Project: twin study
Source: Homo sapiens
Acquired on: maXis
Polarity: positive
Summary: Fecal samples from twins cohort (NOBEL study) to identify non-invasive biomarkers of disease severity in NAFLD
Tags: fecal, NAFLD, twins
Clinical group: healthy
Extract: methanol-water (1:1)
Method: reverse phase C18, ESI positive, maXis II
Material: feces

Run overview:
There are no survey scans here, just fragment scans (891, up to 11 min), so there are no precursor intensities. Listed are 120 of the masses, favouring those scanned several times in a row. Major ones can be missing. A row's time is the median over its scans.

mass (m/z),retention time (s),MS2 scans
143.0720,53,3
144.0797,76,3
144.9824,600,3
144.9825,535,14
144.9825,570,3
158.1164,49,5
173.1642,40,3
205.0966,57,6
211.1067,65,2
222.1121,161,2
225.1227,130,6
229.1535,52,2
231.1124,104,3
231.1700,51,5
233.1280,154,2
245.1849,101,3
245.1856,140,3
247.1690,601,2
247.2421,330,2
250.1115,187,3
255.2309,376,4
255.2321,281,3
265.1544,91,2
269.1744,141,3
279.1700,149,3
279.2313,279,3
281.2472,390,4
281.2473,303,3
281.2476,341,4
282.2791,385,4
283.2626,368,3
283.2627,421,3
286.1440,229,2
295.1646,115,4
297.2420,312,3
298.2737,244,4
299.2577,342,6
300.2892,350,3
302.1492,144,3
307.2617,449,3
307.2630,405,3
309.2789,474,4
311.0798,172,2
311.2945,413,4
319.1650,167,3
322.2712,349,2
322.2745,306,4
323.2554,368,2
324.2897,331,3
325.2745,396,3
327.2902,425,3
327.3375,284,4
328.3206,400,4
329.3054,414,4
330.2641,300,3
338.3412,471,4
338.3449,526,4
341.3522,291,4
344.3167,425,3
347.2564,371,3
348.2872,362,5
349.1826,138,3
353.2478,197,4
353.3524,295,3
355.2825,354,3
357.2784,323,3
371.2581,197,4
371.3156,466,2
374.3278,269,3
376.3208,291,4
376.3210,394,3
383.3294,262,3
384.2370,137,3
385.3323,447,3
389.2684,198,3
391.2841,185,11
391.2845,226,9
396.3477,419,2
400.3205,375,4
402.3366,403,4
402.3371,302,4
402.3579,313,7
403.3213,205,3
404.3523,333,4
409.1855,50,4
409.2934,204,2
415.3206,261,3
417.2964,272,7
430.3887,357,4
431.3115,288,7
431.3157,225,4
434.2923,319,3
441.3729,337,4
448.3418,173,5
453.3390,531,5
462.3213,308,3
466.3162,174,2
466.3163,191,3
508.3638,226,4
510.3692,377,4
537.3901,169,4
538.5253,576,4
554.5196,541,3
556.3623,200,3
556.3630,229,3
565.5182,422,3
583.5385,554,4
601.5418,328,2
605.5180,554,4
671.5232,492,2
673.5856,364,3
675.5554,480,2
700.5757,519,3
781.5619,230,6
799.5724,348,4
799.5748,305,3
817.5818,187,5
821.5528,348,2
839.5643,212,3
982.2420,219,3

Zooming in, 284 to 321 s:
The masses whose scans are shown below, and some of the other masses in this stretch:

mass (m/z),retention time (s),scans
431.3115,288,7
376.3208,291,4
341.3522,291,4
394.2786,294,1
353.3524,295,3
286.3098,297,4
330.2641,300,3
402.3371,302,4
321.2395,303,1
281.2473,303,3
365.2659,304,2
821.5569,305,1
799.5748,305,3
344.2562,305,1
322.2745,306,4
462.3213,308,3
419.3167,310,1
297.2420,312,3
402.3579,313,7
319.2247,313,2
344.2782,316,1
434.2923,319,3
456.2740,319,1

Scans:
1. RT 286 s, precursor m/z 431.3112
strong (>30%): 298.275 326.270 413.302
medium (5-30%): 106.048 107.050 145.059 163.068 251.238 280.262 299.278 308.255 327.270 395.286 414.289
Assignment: Best ion formula, uncertain: C27H43O4+. A better scan would help confirm this. Some main peaks are unassigned, so the spectrum may be mixed.

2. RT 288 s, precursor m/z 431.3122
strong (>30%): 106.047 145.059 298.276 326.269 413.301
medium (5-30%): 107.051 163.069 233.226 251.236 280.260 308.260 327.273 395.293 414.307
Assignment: C22H43N2O6+; most likely C22H42N2O6 as [M+H]+. No structure assigned. Likely class: Carboxylic acids and derivatives.
Structure candidates for C22H42N2O6 [M+H]+, most likely first: N-3-hydroxy-13-methyl-hexadecanoyl glycyl-serine, CC(C)CCCCCCCCCCCC(O)CC(=O)NCC(=O)NC(CO)C(=O)O (46%); CCCCCCCCCCCCCCC(O)CC(=O)NCC(=O)NC(CO)C(=O)O (in silico) (4%); something else (50%)
Peaks: 413.301 = C22H41N2O5+ loss of H2O; 326.269 = C19H36NO3+ loss of C3H7NO3; 280.260 = C18H34NO+ loss of C4H9NO5; 251.236 = C17H31O+ loss of C5H12N2O5; 233.226 = C17H29+ loss of C5H14N2O6; 163.069 = C5H11N2O4+; 145.059 = C5H9N2O3+

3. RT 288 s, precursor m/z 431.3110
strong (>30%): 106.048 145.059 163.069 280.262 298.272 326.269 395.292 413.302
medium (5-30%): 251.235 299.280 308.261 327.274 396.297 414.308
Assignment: C22H43N2O6+; most likely C22H42N2O6 as [M+H]+. No structure assigned. Likely class: Carboxylic acids and derivatives.
Structure candidates for C22H42N2O6 [M+H]+, most likely first: N-3-hydroxy-13-methyl-hexadecanoyl glycyl-serine, CC(C)CCCCCCCCCCCC(O)CC(=O)NCC(=O)NC(CO)C(=O)O (46%); CCCCCCCCCCCCCCC(O)CC(=O)NCC(=O)NC(CO)C(=O)O (in silico) (4%); something else (50%)
Peaks: 326.269 = C19H36NO3+ loss of C3H7NO3; 298.272 = C18H36NO2+ loss of C4H7NO4; 280.262 = C18H34NO+ loss of C4H9NO5; 251.235 = C17H31O+ loss of C5H12N2O5; 145.059 = C5H9N2O3+

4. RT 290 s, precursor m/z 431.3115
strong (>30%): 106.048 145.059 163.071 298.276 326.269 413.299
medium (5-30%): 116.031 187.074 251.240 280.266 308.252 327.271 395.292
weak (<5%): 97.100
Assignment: C22H43N2O6+; most likely C22H42N2O6 as [M+H]+. No structure assigned. Likely class: Carboxylic acids and derivatives.
Structure candidates for C22H42N2O6 [M+H]+, most likely first: N-3-hydroxy-13-methyl-hexadecanoyl glycyl-serine, CC(C)CCCCCCCCCCCC(O)CC(=O)NCC(=O)NC(CO)C(=O)O (46%); CCCCCCCCCCCCCCC(O)CC(=O)NCC(=O)NC(CO)C(=O)O (in silico) (4%); something else (50%)
Peaks: 413.299 = C22H41N2O5+ loss of H2O; 326.269 = C19H36NO3+ loss of C3H7NO3; 187.074 = C12H11O2+; 163.071 = C5H11N2O4+; 145.059 = C5H9N2O3+; 106.048 = C3H8NO3+; 97.100 = C7H13+

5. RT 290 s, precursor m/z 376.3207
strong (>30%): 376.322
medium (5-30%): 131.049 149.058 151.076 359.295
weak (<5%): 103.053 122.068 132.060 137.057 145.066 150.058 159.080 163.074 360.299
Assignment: By mass alone: 151.076 C9H11O2+.

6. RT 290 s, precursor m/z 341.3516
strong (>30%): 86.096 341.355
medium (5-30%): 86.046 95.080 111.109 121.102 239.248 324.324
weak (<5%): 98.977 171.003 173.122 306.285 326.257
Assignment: Ranked ion formulas (unconfirmed): C21H45N2O+ 0.90. The first would be C21H44N2O as [M+H]+. If C21H45N2O+: fragments: 324.324 C21H42NO+, 239.248 C15H31N2+, 86.096 C5H12N+. Losses from the precursor: NH3 to 324.324.

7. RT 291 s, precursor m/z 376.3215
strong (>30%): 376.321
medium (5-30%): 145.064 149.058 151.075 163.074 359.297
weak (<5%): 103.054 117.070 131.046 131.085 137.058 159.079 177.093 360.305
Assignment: Ion formula C24H42NO2+; adduct and structure open. Likely class: Carboxylic acids and derivatives.
Peaks: 376.321 = C24H42NO2+ precursor; 163.074 = C10H11O2+; 159.079 = C11H11O+; 151.075 = C9H11O2+; 149.058 = C9H9O2+; 145.064 = C10H9O+; 137.058 = C8H9O2+; 131.085 = C10H11+; 117.070 = C9H9+; 103.054 = C8H7+

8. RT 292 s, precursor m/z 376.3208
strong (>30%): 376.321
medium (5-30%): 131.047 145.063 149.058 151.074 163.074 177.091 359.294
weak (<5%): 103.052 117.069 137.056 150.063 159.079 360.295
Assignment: Ion formula C24H42NO2+; adduct and structure open. Likely class: Carboxylic acids and derivatives.
Peaks: 376.321 = C24H42NO2+ precursor; 359.294 = C24H39O2+ loss of NH3; 177.091 = C11H13O2+ loss of C13H29N; 163.074 = C10H11O2+; 159.079 = C11H11O+; 151.074 = C9H11O2+; 149.058 = C9H9O2+; 131.047 = C9H7O+; 117.069 = C9H9+

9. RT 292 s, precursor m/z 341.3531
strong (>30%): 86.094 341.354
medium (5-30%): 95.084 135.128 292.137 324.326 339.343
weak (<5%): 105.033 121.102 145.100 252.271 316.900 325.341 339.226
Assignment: Losses from the precursor: NH3 to 324.326.

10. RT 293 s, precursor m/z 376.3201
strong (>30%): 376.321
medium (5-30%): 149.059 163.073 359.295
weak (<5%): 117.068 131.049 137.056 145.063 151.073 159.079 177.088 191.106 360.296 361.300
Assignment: Ion formula C24H42NO2+; adduct and structure open. Likely class: Carboxylic acids and derivatives.
Peaks: 376.321 = C24H42NO2+ precursor; 359.295 = C24H39O2+ loss of NH3; 191.106 = C12H15O2+ loss of C12H27N; 159.079 = C11H11O+; 149.059 = C9H9O2+; 145.063 = C10H9O+; 131.049 = C9H7O+; 117.068 = C9H9+

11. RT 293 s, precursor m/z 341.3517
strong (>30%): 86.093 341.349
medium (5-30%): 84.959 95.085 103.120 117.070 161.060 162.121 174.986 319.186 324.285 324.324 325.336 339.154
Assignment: C21H45N2O+; most likely C21H44N2O as [M+H]+. No structure assigned.

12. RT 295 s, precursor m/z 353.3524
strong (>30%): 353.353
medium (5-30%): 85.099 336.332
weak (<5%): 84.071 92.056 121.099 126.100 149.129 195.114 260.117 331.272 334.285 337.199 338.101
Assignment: Best ion formula, uncertain: C22H45N2O+. A better scan would help confirm this.

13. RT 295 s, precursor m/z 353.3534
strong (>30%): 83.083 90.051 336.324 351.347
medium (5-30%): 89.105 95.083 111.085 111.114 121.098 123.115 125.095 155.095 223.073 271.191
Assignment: Tentatively the lipid FA 18:1 amide of putrescine (C22H44N2O, [M+H]+).

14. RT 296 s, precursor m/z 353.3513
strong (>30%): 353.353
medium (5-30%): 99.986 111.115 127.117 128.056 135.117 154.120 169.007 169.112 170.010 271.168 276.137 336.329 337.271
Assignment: Best ion formula, uncertain: C22H45N2O+. A better scan would help confirm this.

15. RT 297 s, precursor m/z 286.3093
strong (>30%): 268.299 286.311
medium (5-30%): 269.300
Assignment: Tentatively the lipid SPB 18:0;O (C18H39NO, [M+H]+). A better scan would help confirm this.
Peaks: 286.311 = C18H40NO+ precursor; 268.299 = C18H38N+ loss of H2O

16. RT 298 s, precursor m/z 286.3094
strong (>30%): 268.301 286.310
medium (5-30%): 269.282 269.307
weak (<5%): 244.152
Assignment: Ion formula C18H40NO+; adduct and structure open. A better scan would help confirm this.

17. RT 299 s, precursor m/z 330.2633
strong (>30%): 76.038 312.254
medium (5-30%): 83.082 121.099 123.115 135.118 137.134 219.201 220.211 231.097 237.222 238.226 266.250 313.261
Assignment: Likely 3-hydroxyhexadecanoyl glycine, CCCCCCCCCCCCCC(O)CC(=O)NCC(=O)O or a close isomer (C18H35NO4, [M+H]+). Likely class: Carboxylic acids and derivatives.
Peaks: 312.254 = C18H34NO3+ loss of H2O; 123.115 = C9H15+; 121.099 = C9H13+; 76.038 = C2H6NO2+

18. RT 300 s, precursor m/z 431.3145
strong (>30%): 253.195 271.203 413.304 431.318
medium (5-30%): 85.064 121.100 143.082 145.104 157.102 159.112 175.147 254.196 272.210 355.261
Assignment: C27H43O4+; most likely C27H42O4 as [M+H]+. No structure assigned. Likely class: Steroids and steroid derivatives.
Peaks: 431.318 = C27H43O4+ precursor; 413.304 = C27H41O3+ loss of H2O; 355.261 = C24H35O2+ loss of C3H8O2; 272.210 = C19H28O+•; 271.203 = C19H27O+ loss of C8H16O3; 253.195 = C19H25+ loss of C8H18O4; 175.147 = C13H19+; 121.100 = C9H13+; 85.064 = C5H9O+

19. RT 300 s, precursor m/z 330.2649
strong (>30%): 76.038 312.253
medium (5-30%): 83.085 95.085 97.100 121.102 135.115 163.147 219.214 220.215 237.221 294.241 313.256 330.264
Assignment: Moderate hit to 3-hydroxyhexadecanoyl glycine, CCCCCCCCCCCCCC(O)CC(=O)NCC(=O)O; C18H35NO4 as [M+H]+. The formula is firmer than the structure. The spectrum does not place double bonds or branches. (Organic acids and derivatives > Carboxylic acids and derivatives).
Peaks: 330.264 = C18H36NO4+ precursor; 312.253 = C18H34NO3+ loss of H2O; 294.241 = C18H32NO2+ loss of 2 H2O; 237.221 = C16H29O+ loss of C2H7NO3; 163.147 = C12H19+; 135.115 = C10H15+; 97.100 = C7H13+; 95.085 = C7H11+; 83.085 = C6H11+; 76.038 = C2H6NO2+

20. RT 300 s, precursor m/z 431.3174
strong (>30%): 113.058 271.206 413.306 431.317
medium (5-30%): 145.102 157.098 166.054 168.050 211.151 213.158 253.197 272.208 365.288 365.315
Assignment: Losses from the precursor: H2O to 413.306.

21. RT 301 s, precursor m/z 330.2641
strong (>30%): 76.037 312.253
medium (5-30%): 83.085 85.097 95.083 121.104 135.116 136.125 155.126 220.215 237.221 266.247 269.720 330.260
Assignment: Ion formula C18H36NO4+; adduct and structure open. Some main peaks are unassigned, so the spectrum may be mixed.

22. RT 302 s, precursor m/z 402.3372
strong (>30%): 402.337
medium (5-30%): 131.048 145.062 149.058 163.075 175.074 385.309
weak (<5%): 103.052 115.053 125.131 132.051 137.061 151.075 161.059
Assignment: Ion formula C26H44NO2+; adduct and structure open.
Peaks: 402.337 = C26H44NO2+ precursor; 385.309 = C26H41O2+ loss of NH3; 175.074 = C11H11O2+; 163.075 = C10H11O2+; 161.059 = C10H9O2+; 151.075 = C9H11O2+; 149.058 = C9H9O2+; 131.048 = C9H7O+; 125.131 = C9H17+; 115.053 = C9H7+; 103.052 = C8H7+

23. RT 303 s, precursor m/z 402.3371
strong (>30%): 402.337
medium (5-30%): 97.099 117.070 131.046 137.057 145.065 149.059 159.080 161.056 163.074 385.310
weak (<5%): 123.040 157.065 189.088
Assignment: Ion formula C26H44NO2+; adduct and structure open.
Peaks: 402.337 = C26H44NO2+ precursor; 385.310 = C26H41O2+ loss of NH3; 163.074 = C10H11O2+; 159.080 = C11H11O+; 157.065 = C11H9O+; 149.059 = C9H9O2+; 145.065 = C10H9O+; 117.070 = C9H9+

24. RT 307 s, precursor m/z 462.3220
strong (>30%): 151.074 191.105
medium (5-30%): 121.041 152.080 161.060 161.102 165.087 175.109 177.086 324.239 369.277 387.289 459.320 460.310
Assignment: Ion formula C27H44NO5+; adduct and structure open.
Peaks: 387.289 = C25H39O3+ loss of C2H5NO2; 369.277 = C25H37O2+ loss of C2H7NO3; 191.105 = C12H15O2+; 151.074 = C9H11O2+

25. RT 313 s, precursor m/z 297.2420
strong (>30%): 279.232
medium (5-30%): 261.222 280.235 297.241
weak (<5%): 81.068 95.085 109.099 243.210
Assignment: C18H33O3+; most likely C18H32O3 as [M+H]+. No structure assigned. Likely class: Fatty Acyls.
Peaks: 297.241 = C18H33O3+ precursor; 279.232 = C18H31O2+ loss of H2O; 261.222 = C18H29O+ loss of 2 H2O; 243.210 = C18H27+ loss of 3 H2O; 95.085 = C7H11+

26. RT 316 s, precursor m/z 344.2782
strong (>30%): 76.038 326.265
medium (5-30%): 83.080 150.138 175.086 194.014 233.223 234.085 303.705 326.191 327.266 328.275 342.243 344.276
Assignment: Ion formula C19H38NO4+; adduct and structure open. Likely class: Carboxylic acids and derivatives.
Peaks: 344.276 = C19H38NO4+ precursor; 326.265 = C19H36NO3+ loss of H2O; 233.223 = C17H29+; 76.038 = C2H6NO2+

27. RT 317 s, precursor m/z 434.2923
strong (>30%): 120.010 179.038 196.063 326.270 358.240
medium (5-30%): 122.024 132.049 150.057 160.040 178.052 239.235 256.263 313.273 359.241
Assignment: C22H44NO5S+; most likely C22H43NO5S as [M+H]+. No structure assigned. Likely class: Carboxylic acids and derivatives.
Structure candidates for C22H43NO5S [M+H]+, most likely first: CCCCCCCCCCCCCCCC(=O)NC(CSCC(O)CO)C(=O)O (50%); CCCCCCCCCCCCCCCC(=O)NC(CSC(CO)CO)C(=O)O (9%); something else (41%)
Peaks: 358.240 = C19H36NO3S+ loss of C3H8O2; 313.273 = C19H37O3+ loss of C3H7NO2S; 256.263 = C16H34NO+ loss of C6H10O4S; 239.235 = C16H31O+ loss of C6H13NO4S; 196.063 = C6H14NO4S+; 179.038 = C9H9NOS+•; 178.052 = C6H12NO3S+; 150.057 = C5H12NO2S+; 120.010 = C3H6NO2S+

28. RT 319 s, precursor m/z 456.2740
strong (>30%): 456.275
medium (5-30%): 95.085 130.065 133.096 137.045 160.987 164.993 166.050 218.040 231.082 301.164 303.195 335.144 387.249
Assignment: Comes out with scan 27, and together they fit one molecule, C22H43NO5S, as [M+H]+ there and [M+Na]+ here. [M+Na]+ of C22H43NO5S; a weak lead is CCCCCCCCCCCCCCCC(=O)NC(CSCC(O)CO)C(=O)O or something close to it. Likely class: Carboxylic acids and derivatives. Another ion of the same compound would help confirm this.
Peaks: 456.275 = C22H43NNaO5S+ precursor; 303.195 = C16H31O3S+ loss of C6H12NNaO2; 160.987 = C3H6NaO4S+; 137.045 = C7H7NO2+•; 130.065 = C9H8N+; 95.085 = C7H11+

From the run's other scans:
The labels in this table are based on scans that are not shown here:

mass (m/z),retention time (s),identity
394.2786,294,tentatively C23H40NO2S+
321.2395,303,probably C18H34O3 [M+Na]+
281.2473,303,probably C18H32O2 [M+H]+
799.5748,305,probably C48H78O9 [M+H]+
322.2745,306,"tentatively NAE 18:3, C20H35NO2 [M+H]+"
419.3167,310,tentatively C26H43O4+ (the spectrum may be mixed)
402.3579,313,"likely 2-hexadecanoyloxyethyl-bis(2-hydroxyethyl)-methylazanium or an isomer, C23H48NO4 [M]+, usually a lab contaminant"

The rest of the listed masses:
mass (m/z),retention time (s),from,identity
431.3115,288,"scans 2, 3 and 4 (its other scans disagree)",probably C22H42N2O6 [M+H]+
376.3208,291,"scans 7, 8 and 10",C24H42NO2+
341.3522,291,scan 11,probably C21H44N2O [M+H]+
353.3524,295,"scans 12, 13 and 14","tentatively FA 18:1 amide of putrescine, C22H44N2O [M+H]+"
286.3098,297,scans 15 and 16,"tentatively SPB 18:0;O, C18H39NO [M+H]+"
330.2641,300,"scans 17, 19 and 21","likely 3-hydroxyhexadecanoyl glycine or an isomer, C18H35NO4 [M+H]+"
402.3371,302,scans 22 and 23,C26H44NO2+
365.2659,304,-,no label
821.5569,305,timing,probably [M+Na]+ of the molecule that gives 799.5748 (C48H78O9)
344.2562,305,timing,probably [M+Na]+ of the molecule that gives 322.2745 (tentatively NAE 18:3)
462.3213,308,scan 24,C27H44NO5+
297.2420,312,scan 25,probably C18H32O3 [M+H]+
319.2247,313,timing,probably [M+Na]+ of the molecule that gives 297.2420 (C18H32O3)
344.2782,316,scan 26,C19H38NO4+
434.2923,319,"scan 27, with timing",probably [M+H]+ of the molecule that gives 456.2740 (tentatively CCCCCCCCCCCCCCCC(=O)NC(CSCC(O)CO)C(=O)O or an isomer)
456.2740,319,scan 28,"tentatively CCCCCCCCCCCCCCCC(=O)NC(CSCC(O)CO)C(=O)O or an isomer, C22H43NO5S [M+Na]+"

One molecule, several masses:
- At 305 s, 2 masses probably come from one molecule, C48H78O9: 799.5748 [M+H]+ and 821.5569 [M+Na]+.
- At 306 s, 2 masses probably come from one molecule, tentatively NAE 18:3 (C20H35NO2): 322.2745 [M+H]+ and 344.2562 [M+Na]+.
- At 312 s, 2 masses probably come from one molecule, C18H32O3: 297.2420 [M+H]+ and 319.2247 [M+Na]+.
- At 319 s, 2 masses probably come from one molecule, tentatively CCCCCCCCCCCCCCCC(=O)NC(CSCC(O)CO)C(=O)O or an isomer (C22H43NO5S): 456.2740 [M+Na]+ and 434.2923 [M+H]+.